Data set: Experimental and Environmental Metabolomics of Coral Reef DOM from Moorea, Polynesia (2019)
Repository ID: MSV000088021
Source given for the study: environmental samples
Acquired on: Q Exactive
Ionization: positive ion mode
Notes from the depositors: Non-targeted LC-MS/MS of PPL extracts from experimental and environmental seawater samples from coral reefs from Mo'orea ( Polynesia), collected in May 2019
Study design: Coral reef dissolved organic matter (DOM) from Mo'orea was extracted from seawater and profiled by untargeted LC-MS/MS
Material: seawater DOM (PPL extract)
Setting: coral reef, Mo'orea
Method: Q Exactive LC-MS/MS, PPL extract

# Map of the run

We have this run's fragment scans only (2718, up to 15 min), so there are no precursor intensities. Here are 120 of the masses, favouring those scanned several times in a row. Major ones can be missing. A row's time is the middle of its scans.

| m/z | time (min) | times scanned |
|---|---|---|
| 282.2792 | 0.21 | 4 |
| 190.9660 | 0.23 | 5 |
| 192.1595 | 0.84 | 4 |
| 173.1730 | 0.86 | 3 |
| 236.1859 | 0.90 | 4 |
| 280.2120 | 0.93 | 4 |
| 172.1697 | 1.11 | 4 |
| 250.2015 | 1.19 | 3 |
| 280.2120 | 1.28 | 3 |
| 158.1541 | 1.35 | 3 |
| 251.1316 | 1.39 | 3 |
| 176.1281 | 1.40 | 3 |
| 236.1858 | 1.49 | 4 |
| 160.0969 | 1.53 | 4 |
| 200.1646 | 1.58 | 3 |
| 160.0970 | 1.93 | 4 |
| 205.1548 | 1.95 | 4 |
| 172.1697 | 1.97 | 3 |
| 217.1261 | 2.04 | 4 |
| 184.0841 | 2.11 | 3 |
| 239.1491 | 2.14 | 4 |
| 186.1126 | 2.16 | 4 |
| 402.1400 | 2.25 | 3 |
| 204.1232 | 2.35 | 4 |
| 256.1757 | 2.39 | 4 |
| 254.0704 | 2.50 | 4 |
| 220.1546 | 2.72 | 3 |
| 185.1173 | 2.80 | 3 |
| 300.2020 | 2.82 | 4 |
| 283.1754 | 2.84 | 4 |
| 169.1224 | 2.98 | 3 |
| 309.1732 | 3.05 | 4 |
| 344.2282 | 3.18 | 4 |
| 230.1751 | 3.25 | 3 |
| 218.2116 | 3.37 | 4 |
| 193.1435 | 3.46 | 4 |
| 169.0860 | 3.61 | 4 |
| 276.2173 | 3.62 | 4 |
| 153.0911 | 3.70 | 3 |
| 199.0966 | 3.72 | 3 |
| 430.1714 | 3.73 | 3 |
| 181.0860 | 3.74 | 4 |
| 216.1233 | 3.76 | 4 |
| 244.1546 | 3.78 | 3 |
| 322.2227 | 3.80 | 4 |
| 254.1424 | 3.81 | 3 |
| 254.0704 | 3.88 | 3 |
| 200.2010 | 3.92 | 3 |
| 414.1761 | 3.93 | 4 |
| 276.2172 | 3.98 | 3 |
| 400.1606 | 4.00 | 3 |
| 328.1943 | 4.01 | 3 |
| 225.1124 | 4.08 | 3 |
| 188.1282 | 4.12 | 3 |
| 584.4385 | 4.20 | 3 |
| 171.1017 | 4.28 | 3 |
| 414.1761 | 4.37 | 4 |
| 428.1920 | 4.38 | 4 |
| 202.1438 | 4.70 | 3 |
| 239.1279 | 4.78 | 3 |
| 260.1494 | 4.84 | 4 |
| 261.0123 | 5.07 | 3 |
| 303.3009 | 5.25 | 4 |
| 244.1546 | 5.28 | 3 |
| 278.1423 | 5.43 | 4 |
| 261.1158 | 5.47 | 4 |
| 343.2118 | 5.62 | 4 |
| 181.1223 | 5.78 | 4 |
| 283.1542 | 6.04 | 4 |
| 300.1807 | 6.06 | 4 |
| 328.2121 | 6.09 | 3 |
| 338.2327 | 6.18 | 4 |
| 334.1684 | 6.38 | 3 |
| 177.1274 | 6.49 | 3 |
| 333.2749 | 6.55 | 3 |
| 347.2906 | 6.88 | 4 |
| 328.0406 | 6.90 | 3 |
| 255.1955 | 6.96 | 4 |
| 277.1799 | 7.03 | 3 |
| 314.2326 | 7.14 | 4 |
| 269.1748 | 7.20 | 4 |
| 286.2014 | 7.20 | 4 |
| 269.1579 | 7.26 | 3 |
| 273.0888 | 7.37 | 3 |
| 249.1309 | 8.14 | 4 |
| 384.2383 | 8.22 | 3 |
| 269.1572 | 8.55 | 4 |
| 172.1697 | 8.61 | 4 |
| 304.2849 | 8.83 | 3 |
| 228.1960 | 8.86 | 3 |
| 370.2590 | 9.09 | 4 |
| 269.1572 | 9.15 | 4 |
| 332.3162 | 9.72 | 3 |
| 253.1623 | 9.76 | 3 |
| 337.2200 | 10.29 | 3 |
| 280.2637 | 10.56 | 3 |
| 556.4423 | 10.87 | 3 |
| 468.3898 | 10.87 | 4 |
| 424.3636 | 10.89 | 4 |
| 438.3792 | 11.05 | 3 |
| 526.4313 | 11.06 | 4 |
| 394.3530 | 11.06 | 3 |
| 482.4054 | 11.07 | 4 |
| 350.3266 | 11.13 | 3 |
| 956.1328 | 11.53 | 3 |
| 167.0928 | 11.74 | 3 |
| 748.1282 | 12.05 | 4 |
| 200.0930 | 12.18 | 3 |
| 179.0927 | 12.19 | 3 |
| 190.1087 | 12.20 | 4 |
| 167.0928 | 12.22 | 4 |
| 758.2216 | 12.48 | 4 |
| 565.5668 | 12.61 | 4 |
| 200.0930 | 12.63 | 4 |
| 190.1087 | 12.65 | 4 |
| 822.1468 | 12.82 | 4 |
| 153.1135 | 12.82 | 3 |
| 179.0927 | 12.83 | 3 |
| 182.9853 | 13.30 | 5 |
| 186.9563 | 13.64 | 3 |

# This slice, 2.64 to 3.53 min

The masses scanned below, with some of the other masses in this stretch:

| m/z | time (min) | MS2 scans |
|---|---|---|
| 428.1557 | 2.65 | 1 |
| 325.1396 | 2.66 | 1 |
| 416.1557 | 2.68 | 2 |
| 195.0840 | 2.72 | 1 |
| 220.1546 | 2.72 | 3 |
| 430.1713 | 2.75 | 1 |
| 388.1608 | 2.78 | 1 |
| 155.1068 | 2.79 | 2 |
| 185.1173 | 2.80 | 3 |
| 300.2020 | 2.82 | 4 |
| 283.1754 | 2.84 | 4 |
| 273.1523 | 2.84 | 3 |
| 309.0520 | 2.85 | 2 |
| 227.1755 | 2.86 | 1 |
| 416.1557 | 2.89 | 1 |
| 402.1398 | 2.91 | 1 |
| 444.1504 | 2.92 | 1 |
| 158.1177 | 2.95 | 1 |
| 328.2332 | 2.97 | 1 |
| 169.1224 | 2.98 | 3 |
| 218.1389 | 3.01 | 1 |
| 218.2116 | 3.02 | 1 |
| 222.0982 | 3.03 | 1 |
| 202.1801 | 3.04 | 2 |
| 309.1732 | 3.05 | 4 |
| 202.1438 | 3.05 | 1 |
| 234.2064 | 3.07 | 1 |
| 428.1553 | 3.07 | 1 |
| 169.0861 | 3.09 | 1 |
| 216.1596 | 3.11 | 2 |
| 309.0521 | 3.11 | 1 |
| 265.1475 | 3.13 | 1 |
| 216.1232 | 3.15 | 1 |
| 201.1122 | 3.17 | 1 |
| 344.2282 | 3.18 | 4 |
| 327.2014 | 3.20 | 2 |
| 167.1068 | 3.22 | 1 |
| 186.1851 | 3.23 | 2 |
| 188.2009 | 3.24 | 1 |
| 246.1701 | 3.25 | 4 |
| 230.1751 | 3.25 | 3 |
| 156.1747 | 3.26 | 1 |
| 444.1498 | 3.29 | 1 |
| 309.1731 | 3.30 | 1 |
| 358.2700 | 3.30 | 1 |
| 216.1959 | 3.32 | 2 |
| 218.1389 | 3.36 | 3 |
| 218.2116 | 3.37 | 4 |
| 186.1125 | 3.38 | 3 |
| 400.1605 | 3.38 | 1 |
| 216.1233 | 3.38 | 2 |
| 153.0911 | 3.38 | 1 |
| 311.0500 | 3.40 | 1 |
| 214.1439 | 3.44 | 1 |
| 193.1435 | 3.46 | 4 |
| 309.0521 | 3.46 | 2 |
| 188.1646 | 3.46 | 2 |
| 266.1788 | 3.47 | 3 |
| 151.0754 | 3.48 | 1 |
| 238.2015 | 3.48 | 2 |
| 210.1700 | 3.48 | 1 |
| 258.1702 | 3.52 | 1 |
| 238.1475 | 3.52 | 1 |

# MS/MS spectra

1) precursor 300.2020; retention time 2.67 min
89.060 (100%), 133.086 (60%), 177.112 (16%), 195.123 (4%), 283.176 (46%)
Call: C12H26O7, seen as [M+NH4]+; assigned to Hexaethylene glycol, OCCOCCOCCOCCOCCOCCO. (p = 0.95).
Candidates for C12H26O7 [M+NH4]+, with the chance of each:
- Hexaethylene glycol, OCCOCCOCCOCCOCCOCCO, p=0.95
- none of these, p=0.05
Fragment ions:
- 283.176: C12H27O7+ (loss of NH3)
- 195.123: C8H19O5+ (*OCCOCCOCCOCCO)
- 133.086: C6H13O3+ (*CCOCCOCCO)
- 89.060: C4H9O2+ (*CCOCCO)

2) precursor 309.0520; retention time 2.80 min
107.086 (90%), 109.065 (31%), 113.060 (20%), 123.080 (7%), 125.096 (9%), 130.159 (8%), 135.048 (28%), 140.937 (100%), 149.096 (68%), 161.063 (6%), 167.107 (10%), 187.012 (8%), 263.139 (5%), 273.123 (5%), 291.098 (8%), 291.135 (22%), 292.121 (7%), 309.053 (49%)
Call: By mass alone: 149.096 C10H13O+, 113.060 C6H9O2+, 109.065 C7H9O+, 107.086 C8H11+.

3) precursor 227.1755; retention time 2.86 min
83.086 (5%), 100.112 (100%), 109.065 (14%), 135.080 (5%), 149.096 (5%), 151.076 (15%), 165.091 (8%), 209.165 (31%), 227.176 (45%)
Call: Composition C12H23N2O2+; not identified further. This scan alone may not settle the call. (p = 0.97).
Fragment ions:
- 227.176: C12H23N2O2+ (precursor)
- 209.165: C12H21N2O+ (loss of H2O)
- 149.096: C10H13O+
- 135.080: C9H11O+
- 109.065: C7H9O+ (loss of C5H14N2O)
- 100.112: C6H14N+ (loss of C6H9NO2)
- 83.086: C6H11+ (loss of C6H12N2O2)

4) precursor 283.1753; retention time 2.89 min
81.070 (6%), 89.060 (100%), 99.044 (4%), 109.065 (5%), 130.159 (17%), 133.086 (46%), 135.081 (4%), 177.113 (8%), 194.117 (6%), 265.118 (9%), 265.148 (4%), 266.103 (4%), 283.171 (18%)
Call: This mass peaks at the same time as that of scan 1, and the two masses fit one molecule, C12H26O7, as [M+NH4]+ there and [M+H]+ here. [M+H]+ of C12H26O7, probably Hexaethylene glycol, OCCOCCOCCOCCOCCOCCO. (p = 0.80).
Candidates for C12H26O7 [M+H]+, with the chance of each:
- Hexaethylene glycol, OCCOCCOCCOCCOCCOCCO, p=0.80
- none of these, p=0.20
Fragment ions:
- 177.113: C8H17O4+ (*CCOCCOCCOCCO)
- 135.081: C9H11O+
- 133.086: C6H13O3+ (*CCOCCOCCO)
- 109.065: C7H9O+
- 99.044: C5H7O2+
- 89.060: C4H9O2+ (*CCOCCO)
- 81.070: C6H9+

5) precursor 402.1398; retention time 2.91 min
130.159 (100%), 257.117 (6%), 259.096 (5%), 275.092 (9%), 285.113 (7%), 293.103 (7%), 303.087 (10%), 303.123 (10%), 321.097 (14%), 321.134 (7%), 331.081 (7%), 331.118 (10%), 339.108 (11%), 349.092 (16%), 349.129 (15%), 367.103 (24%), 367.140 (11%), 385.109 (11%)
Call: Ion C17H24NO10+, likely [M+NH4]+ of C17H20O10; structure open.

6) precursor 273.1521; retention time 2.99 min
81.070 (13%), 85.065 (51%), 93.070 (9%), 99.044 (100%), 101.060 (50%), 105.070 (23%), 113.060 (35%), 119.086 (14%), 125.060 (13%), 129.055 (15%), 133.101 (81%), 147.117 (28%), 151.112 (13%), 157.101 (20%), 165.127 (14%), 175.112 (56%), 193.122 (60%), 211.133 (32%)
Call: Candidate ion formulas, none certain: C14H25O3S+, score 0.87. Under C14H25O3S+: peaks explained: 211.133 C12H19O3+, 193.122 C12H17O2+, 175.112 C12H15O+, 165.127 C11H17O+, 157.101 C12H13+, 151.112 C10H15O+, 147.117 C11H15+, 133.101 C10H13+, 129.055 C6H9O3+, 125.060 C7H9O2+, 119.086 C9H11+, 113.060 C6H9O2+, 105.070 C8H9+, 101.060 C5H9O2+, 99.044 C5H7O2+, 93.070 C7H9+, 85.065 C5H9O+, 81.070 C6H9+.

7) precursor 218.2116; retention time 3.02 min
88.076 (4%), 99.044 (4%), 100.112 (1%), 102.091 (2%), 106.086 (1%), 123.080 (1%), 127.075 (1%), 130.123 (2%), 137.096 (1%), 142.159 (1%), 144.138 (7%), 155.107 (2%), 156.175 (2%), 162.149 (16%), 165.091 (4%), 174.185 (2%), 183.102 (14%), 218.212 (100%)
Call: [M]+ of C12H28NO2; a weak lead is dibutyl-bis(2-hydroxyethyl)azanium, CCCC[N+](CCO)(CCO)CCCC or something close to it. (p = 0.51).
Candidates for C12H28NO2 [M]+, with the chance of each:
- dibutyl-bis(2-hydroxyethyl)azanium, CCCC[N+](CCO)(CCO)CCCC, p=0.29
- none of these, p=0.71
Fragment ions:
- 218.212: C12H28NO2+ (precursor)
- 174.185: C10H24NO+ (loss of C2H4O)
- 162.149: C8H20NO2+ (loss of C4H8)
- 156.175: C10H22N+ (loss of C2H6O2)
- 144.138: C8H18NO+ (loss of C4H10O)
- 142.159: C9H20N+ (loss of C3H8O2)
- 130.123: C7H16NO+ (loss of C5H12O)
- 106.086: C4H12NO2+ (loss of C8H16)
- 102.091: C5H12NO+ (loss of C7H16O)
- 100.112: C6H14N+ (loss of C6H14O2)
- 88.076: C4H10NO+ (loss of C8H18O)

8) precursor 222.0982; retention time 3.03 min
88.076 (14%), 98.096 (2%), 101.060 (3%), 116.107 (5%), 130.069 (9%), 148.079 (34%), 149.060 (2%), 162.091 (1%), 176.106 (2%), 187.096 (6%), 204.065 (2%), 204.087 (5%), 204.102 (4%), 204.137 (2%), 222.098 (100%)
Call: Ion C9H20NOS2+, likely [M+H]+ of C9H19NOS2; structure open. This scan alone may not settle the call. (p = 0.72).
Candidates for C9H19NOS2 [M+H]+, with the chance of each:
- CC(O)CN1CC(C)SSC(C)C1 (in silico), p=0.12
- none of these, p=0.88
Fragment ions:
- 222.098: C9H20NOS2+ (precursor)
- 148.079: C6H14NOS+ (loss of C3H6S)
- 130.069: C6H12NS+ (loss of C3H8OS)
- 116.107: C6H14NO+ (loss of C3H6S2)
- 98.096: C6H12N+ (loss of C3H8OS2)
- 88.076: C4H10NO+ (loss of C5H10S2)

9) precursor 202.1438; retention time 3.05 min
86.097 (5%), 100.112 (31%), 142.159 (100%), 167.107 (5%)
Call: Best ion formula, uncertain: C10H20NO3+. (p = 0.56).
Candidates for C10H19NO3 [M+H]+, with the chance of each:
- 2-(propanoylamino)heptanoic acid, CCCCCC(NC(=O)CC)C(=O)O, p=0.14
- none of these, p=0.86
Fragment ions:
- 167.107: C10H15O2+ (loss of H2O + NH3)
- 100.112: C6H14N+ (loss of C4H6O3)
- 86.097: C5H12N+ (loss of C5H8O3)

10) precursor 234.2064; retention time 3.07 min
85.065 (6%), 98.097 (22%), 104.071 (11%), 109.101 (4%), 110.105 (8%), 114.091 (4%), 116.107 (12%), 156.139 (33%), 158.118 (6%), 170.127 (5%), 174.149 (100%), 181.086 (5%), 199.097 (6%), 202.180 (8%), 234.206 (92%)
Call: Composition C12H28NO3+; not identified further. (p = 1.00). Likely class: Organooxygen compounds.
Fragment ions:
- 234.206: C12H28NO3+ (precursor)
- 202.180: C11H24NO2+ (loss of CH4O)
- 174.149: C9H20NO2+ (loss of C3H8O)
- 156.139: C9H18NO+
- 116.107: C6H14NO+ (loss of C6H14O2)
- 114.091: C6H12NO+
- 109.101: C8H13+
- 104.071: C4H10NO2+ (loss of C8H18O)
- 98.097: C6H12N+
- 85.065: C5H9O+

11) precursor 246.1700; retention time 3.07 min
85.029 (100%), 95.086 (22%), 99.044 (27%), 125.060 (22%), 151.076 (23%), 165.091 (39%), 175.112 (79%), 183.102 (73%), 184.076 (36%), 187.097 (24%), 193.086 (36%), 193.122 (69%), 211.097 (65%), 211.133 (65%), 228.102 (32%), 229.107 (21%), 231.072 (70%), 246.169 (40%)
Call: Candidate ion formulas, none certain: C12H24NO4+, score 0.25. Losses from the precursor: H2O + NH3 to 211.133, C3H9N to 187.097. By mass alone: 99.044 C5H7O2+, 95.086 C7H11+, 85.029 C4H5O2+.

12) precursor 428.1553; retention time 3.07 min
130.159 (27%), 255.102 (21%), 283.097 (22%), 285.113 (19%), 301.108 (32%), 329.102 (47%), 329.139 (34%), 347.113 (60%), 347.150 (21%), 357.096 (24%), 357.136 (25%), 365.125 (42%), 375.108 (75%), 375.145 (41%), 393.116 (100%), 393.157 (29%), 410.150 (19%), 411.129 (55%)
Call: Composition C19H26NO10+; not identified further. (p = 0.99).
Fragment ions:
- 411.129: C19H23O10+ (loss of NH3)
- 375.108: C19H19O8+ (loss of 2 H2O + NH3)
- 347.113: C18H19O7+
- 329.102: C18H17O6+
- 301.108: C17H17O5+
- 285.113: C17H17O4+
- 283.097: C17H15O4+
- 255.102: C16H15O3+

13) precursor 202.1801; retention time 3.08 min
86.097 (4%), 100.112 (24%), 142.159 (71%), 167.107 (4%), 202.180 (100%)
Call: Ion C11H24NO2+, likely [M+H]+ of C11H23NO2; structure open. (p = 0.98).
Fragment ions:
- 202.180: C11H24NO2+ (precursor)
- 142.159: C9H20N+ (loss of C2H4O2)
- 100.112: C6H14N+ (loss of C5H10O2)
- 86.097: C5H12N+ (loss of C6H12O2)

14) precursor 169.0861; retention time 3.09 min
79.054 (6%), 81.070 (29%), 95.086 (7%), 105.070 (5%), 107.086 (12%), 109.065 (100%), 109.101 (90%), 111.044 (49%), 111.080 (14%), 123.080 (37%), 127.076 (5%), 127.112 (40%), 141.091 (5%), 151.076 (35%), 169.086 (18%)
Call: Composition C9H13O3+; not identified further. (p = 0.99).
Fragment ions:
- 169.086: C9H13O3+ (precursor)
- 151.076: C9H11O2+ (loss of H2O)
- 141.091: C8H13O2+ (loss of CO)
- 127.076: C7H11O2+ (loss of C2H2O)
- 111.080: C7H11O+ (loss of C2H2O2)
- 111.044: C6H7O2+ (loss of C3H6O)
- 109.065: C7H9O+ (loss of C2H4O2)
- 107.086: C8H11+ (loss of CH2O3)
- 105.070: C8H9+ (loss of CH2O2 + H2O)
- 95.086: C7H11+ (loss of C2H2O3)
- 81.070: C6H9+ (loss of C3H4O3)
- 79.054: C6H7+ (loss of C3H6O3)

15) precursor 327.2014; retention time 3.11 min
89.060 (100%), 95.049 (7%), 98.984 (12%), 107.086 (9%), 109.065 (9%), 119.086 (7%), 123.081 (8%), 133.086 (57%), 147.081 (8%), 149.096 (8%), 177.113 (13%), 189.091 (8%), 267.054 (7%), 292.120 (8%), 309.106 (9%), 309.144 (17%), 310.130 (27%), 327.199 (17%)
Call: C14H30O8, seen as [M+H]+; assigned to heptaethylene glycol, OCCOCCOCCOCCOCCOCCOCCO. (p = 1.00).
Candidates for C14H30O8 [M+H]+, with the chance of each:
- heptaethylene glycol, OCCOCCOCCOCCOCCOCCOCCO, p=1.00
- none of these, p=0.00
Fragment ions:
- 327.199: C14H31O8+ (precursor)
- 177.113: C8H17O4+ (*CCOCCOCCOCCO)
- 149.096: C10H13O+
- 147.081: C10H11O+
- 133.086: C6H13O3+ (*CCOCCOCCO)
- 119.086: C9H11+
- 109.065: C7H9O+
- 107.086: C8H11+
- 95.049: C6H7O+
- 89.060: C4H9O2+ (*CCOCCO)

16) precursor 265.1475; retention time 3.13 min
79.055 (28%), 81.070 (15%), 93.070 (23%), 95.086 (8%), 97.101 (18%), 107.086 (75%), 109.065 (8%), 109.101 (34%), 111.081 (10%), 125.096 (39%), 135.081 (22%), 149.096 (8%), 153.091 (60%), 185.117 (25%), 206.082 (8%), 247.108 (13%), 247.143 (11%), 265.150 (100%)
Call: Candidate ion formulas, none certain: C12H25O4S+, score 0.20. By mass alone: 109.101 C8H13+, 107.086 C8H11+, 97.101 C7H13+, 95.086 C7H11+, 93.070 C7H9+, 81.070 C6H9+, 79.055 C6H7+.

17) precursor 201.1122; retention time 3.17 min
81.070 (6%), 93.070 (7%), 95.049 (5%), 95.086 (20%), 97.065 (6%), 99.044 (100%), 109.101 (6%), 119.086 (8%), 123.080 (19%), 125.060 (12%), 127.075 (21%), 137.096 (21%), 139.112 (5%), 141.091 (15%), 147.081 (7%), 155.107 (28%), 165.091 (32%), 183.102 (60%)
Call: Ion C10H17O4+, likely [M+H]+ of C10H16O4; structure open. (p = 0.92).
Candidates for C10H16O4 [M+H]+, with the chance of each:
- 6,9-dioxo-decanoic acid, CC(=O)CCC(=O)CCCCC(=O)O, p=0.16
- none of these, p=0.84
Fragment ions:
- 183.102: C10H15O3+ (loss of H2O)
- 165.091: C10H13O2+ (loss of 2 H2O)
- 155.107: C9H15O2+ (loss of CH2O2)
- 147.081: C10H11O+ (loss of 3 H2O)
- 141.091: C8H13O2+ (loss of C2H4O2)
- 139.112: C9H15O+ (loss of CH2O3)
- 137.096: C9H13O+ (loss of CH2O2 + H2O)
- 127.075: C7H11O2+ (loss of C3H6O2)
- 125.060: C7H9O2+ (loss of C3H8O2)
- 119.086: C9H11+
- 109.101: C8H13+ (loss of C2H4O4)
- 99.044: C5H7O2+ (loss of C5H10O2)
- 97.065: C6H9O+ (loss of C4H8O3)
- 95.086: C7H11+ (loss of C3H6O4)
- 95.049: C6H7O+ (loss of C4H10O3)
- 93.070: C7H9+ (loss of C3H8O4)
- 81.070: C6H9+ (loss of C4H8O4)

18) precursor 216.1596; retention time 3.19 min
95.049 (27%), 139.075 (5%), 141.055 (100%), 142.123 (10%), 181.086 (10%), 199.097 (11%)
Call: Ion C11H22NO3+, likely [M+NH4]+ of C11H18O3; structure open. Some main peaks are unassigned, so the spectrum may be mixed.

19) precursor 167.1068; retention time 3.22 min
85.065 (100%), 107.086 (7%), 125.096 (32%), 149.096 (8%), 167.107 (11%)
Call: Composition C10H15O2+; not identified further. (p = 1.00).
Fragment ions:
- 167.107: C10H15O2+ (precursor)
- 149.096: C10H13O+ (loss of H2O)
- 125.096: C8H13O+ (loss of C2H2O)
- 107.086: C8H11+ (loss of C2H4O2)
- 85.065: C5H9O+ (loss of C5H6O)

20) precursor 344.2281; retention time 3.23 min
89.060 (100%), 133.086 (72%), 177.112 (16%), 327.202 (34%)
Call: Elutes with scan 15, and the two masses fit one molecule, C14H30O8, as [M+H]+ there and [M+NH4]+ here. C14H30O8, seen as [M+NH4]+; assigned to heptaethylene glycol, OCCOCCOCCOCCOCCOCCOCCO. (p = 0.96).
Candidates for C14H30O8 [M+NH4]+, with the chance of each:
- heptaethylene glycol, OCCOCCOCCOCCOCCOCCOCCO, p=0.96
- none of these, p=0.04
Fragment ions:
- 327.202: C14H31O8+ (loss of NH3)
- 177.112: C8H17O4+ (*CCOCCOCCOCCO)
- 133.086: C6H13O3+ (*CCOCCOCCO)
- 89.060: C4H9O2+ (*CCOCCO)

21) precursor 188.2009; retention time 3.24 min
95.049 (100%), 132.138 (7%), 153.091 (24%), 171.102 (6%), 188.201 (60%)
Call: Composition C11H26NO+; not identified further.

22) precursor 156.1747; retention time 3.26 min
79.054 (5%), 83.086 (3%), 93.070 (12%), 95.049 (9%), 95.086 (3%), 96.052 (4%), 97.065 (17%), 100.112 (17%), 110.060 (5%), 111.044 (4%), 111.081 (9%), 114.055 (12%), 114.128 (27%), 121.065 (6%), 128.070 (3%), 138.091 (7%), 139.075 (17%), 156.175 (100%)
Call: Composition C10H22N+; not identified further.

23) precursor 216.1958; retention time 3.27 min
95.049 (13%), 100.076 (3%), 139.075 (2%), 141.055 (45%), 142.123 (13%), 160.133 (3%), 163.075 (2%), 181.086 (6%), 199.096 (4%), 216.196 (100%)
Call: Composition C12H26NO2+; not identified further. Another ion of the same compound would help confirm this.

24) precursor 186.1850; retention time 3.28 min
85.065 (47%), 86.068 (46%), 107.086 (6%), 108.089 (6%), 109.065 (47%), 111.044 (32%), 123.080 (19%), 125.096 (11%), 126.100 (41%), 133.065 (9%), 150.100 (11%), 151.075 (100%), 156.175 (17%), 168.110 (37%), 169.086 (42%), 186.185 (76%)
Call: Best ion formula, uncertain: C11H24NO+. This scan alone may not settle the call. Some main peaks are unassigned, so the spectrum may be mixed.

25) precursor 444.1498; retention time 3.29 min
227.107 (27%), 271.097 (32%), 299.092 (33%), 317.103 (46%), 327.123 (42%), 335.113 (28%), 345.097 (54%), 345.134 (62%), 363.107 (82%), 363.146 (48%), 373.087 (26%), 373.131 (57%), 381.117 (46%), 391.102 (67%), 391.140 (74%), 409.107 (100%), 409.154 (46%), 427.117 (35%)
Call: Ion C19H26NO11+, likely [M+NH4]+ of C19H22O11; structure open. (p = 0.96).
Fragment ions:
- 391.102: C19H19O9+ (loss of 2 H2O + NH3)
- 363.107: C18H19O8+
- 345.097: C18H17O7+
- 335.113: C17H19O7+ (loss of C2H7NO4)
- 317.103: C17H17O6+
- 299.092: C17H15O5+
- 271.097: C16H15O4+
- 227.107: C15H15O2+

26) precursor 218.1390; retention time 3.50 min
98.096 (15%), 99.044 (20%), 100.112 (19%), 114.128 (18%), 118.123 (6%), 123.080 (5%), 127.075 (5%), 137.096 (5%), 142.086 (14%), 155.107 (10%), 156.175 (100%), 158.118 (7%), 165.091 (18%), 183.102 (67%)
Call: Ion C10H20NO4+, likely [M+NH4]+ of C10H16O4; structure open. (p = 0.98).
Candidates for C10H16O4 [M+NH4]+, with the chance of each:
- 6,9-dioxo-decanoic acid, CC(=O)CCC(=O)CCCCC(=O)O, p=0.11
- none of these, p=0.89
Fragment ions:
- 183.102: C10H15O3+ (loss of H2O + NH3)
- 165.091: C10H13O2+ (loss of 2 H2O + NH3)
- 158.118: C8H16NO2+ (loss of C2H4O2)
- 155.107: C9H15O2+ (loss of CH5NO2)
- 137.096: C9H13O+
- 127.075: C7H11O2+ (loss of C3H9NO2)
- 99.044: C5H7O2+ (loss of C5H13NO2)

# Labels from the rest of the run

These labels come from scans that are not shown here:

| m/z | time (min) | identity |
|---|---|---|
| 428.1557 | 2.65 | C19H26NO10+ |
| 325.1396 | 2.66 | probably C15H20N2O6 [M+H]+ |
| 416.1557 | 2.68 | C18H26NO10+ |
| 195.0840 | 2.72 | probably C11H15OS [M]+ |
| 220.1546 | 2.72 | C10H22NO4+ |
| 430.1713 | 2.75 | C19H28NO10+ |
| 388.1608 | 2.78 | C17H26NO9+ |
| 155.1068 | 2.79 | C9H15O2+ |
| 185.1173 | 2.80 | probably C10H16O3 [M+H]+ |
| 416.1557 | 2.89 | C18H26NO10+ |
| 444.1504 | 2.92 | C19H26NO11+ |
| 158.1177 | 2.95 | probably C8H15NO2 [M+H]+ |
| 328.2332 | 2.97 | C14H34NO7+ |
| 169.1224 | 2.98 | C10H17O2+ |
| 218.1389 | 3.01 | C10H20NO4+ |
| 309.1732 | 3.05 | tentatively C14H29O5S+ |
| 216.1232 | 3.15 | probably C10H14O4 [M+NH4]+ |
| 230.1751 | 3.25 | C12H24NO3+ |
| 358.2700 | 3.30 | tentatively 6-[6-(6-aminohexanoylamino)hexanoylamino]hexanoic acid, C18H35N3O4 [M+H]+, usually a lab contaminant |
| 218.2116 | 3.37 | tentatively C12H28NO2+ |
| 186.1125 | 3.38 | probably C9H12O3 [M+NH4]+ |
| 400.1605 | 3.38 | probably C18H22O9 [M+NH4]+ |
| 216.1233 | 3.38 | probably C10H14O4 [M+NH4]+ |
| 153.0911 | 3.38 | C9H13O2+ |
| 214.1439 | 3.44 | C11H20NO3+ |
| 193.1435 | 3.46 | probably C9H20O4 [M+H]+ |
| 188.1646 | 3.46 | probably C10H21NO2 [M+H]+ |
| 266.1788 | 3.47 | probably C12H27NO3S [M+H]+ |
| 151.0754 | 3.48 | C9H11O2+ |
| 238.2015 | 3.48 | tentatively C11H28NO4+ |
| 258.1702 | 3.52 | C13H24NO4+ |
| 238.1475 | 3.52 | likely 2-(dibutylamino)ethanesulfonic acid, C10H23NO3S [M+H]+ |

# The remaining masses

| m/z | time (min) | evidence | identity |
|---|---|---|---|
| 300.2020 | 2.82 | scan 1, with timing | probably [M+NH4]+ of the molecule that gives 283.1754 (likely Hexaethylene glycol), usually a lab contaminant |
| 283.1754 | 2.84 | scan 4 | likely Hexaethylene glycol, C12H26O7 [M+H]+, usually a lab contaminant |
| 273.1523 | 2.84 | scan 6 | no label |
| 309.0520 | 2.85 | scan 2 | no label |
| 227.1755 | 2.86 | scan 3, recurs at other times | probably C12H23N2O2+ (perhaps background, or a peak's tail) |
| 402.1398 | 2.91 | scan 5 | probably C17H20O10 [M+NH4]+ |
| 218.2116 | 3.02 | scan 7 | tentatively dibutyl-bis(2-hydroxyethyl)azanium or an isomer, C12H28NO2 [M]+ |
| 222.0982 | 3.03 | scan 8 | probably C9H19NOS2 [M+H]+ |
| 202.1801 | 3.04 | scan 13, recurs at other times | probably C11H23NO2 [M+H]+ (perhaps background, or a peak's tail) |
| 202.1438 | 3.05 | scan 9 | tentatively C10H20NO3+ |
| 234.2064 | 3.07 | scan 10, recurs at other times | C12H28NO3+ (perhaps background, or a peak's tail) |
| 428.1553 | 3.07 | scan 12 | C19H26NO10+ |
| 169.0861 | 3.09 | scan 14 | C9H13O3+ |
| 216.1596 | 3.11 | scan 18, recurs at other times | probably C11H18O3 [M+NH4]+ (the spectrum may be mixed) (perhaps background, or a peak's tail) |
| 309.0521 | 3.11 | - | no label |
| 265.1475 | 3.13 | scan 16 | no label |
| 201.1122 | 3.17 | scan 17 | probably C10H16O4 [M+H]+ |
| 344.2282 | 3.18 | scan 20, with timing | probably [M+NH4]+ of the molecule that gives 327.2014 (heptaethylene glycol), usually a lab contaminant |
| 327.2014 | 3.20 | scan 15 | heptaethylene glycol, C14H30O8 [M+H]+, usually a lab contaminant |
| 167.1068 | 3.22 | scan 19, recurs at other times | C10H15O2+ (perhaps background, or a peak's tail) |
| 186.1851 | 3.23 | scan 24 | tentatively C11H24NO+ (the spectrum may be mixed) |
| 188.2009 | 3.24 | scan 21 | probably C11H26NO+ |
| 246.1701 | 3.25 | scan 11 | no label |
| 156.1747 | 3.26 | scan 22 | probably C10H22N+ |
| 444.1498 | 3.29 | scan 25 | probably C19H22O11 [M+NH4]+ |
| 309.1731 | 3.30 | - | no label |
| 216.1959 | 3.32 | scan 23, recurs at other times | probably C12H26NO2+ (perhaps background, or a peak's tail) |
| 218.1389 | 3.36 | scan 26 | probably C10H16O4 [M+NH4]+ |
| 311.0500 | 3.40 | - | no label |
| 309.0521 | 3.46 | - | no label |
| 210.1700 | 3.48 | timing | probably [M+NH4]+ of the molecule that gives 193.1435 (C9H20O4) |

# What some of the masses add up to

- At 2.84 min, 2 masses probably come from one molecule, likely Hexaethylene glycol (C12H26O7), usually a lab contaminant: 283.1754 [M+H]+ and 300.2020 [M+NH4]+.
- At 3.20 min, 2 masses probably come from one molecule, heptaethylene glycol (C14H30O8), usually a lab contaminant: 327.2014 [M+H]+ and 344.2282 [M+NH4]+.
- At 3.46 min, 2 masses probably come from one molecule, C9H20O4: 193.1435 [M+H]+ and 210.1700 [M+NH4]+.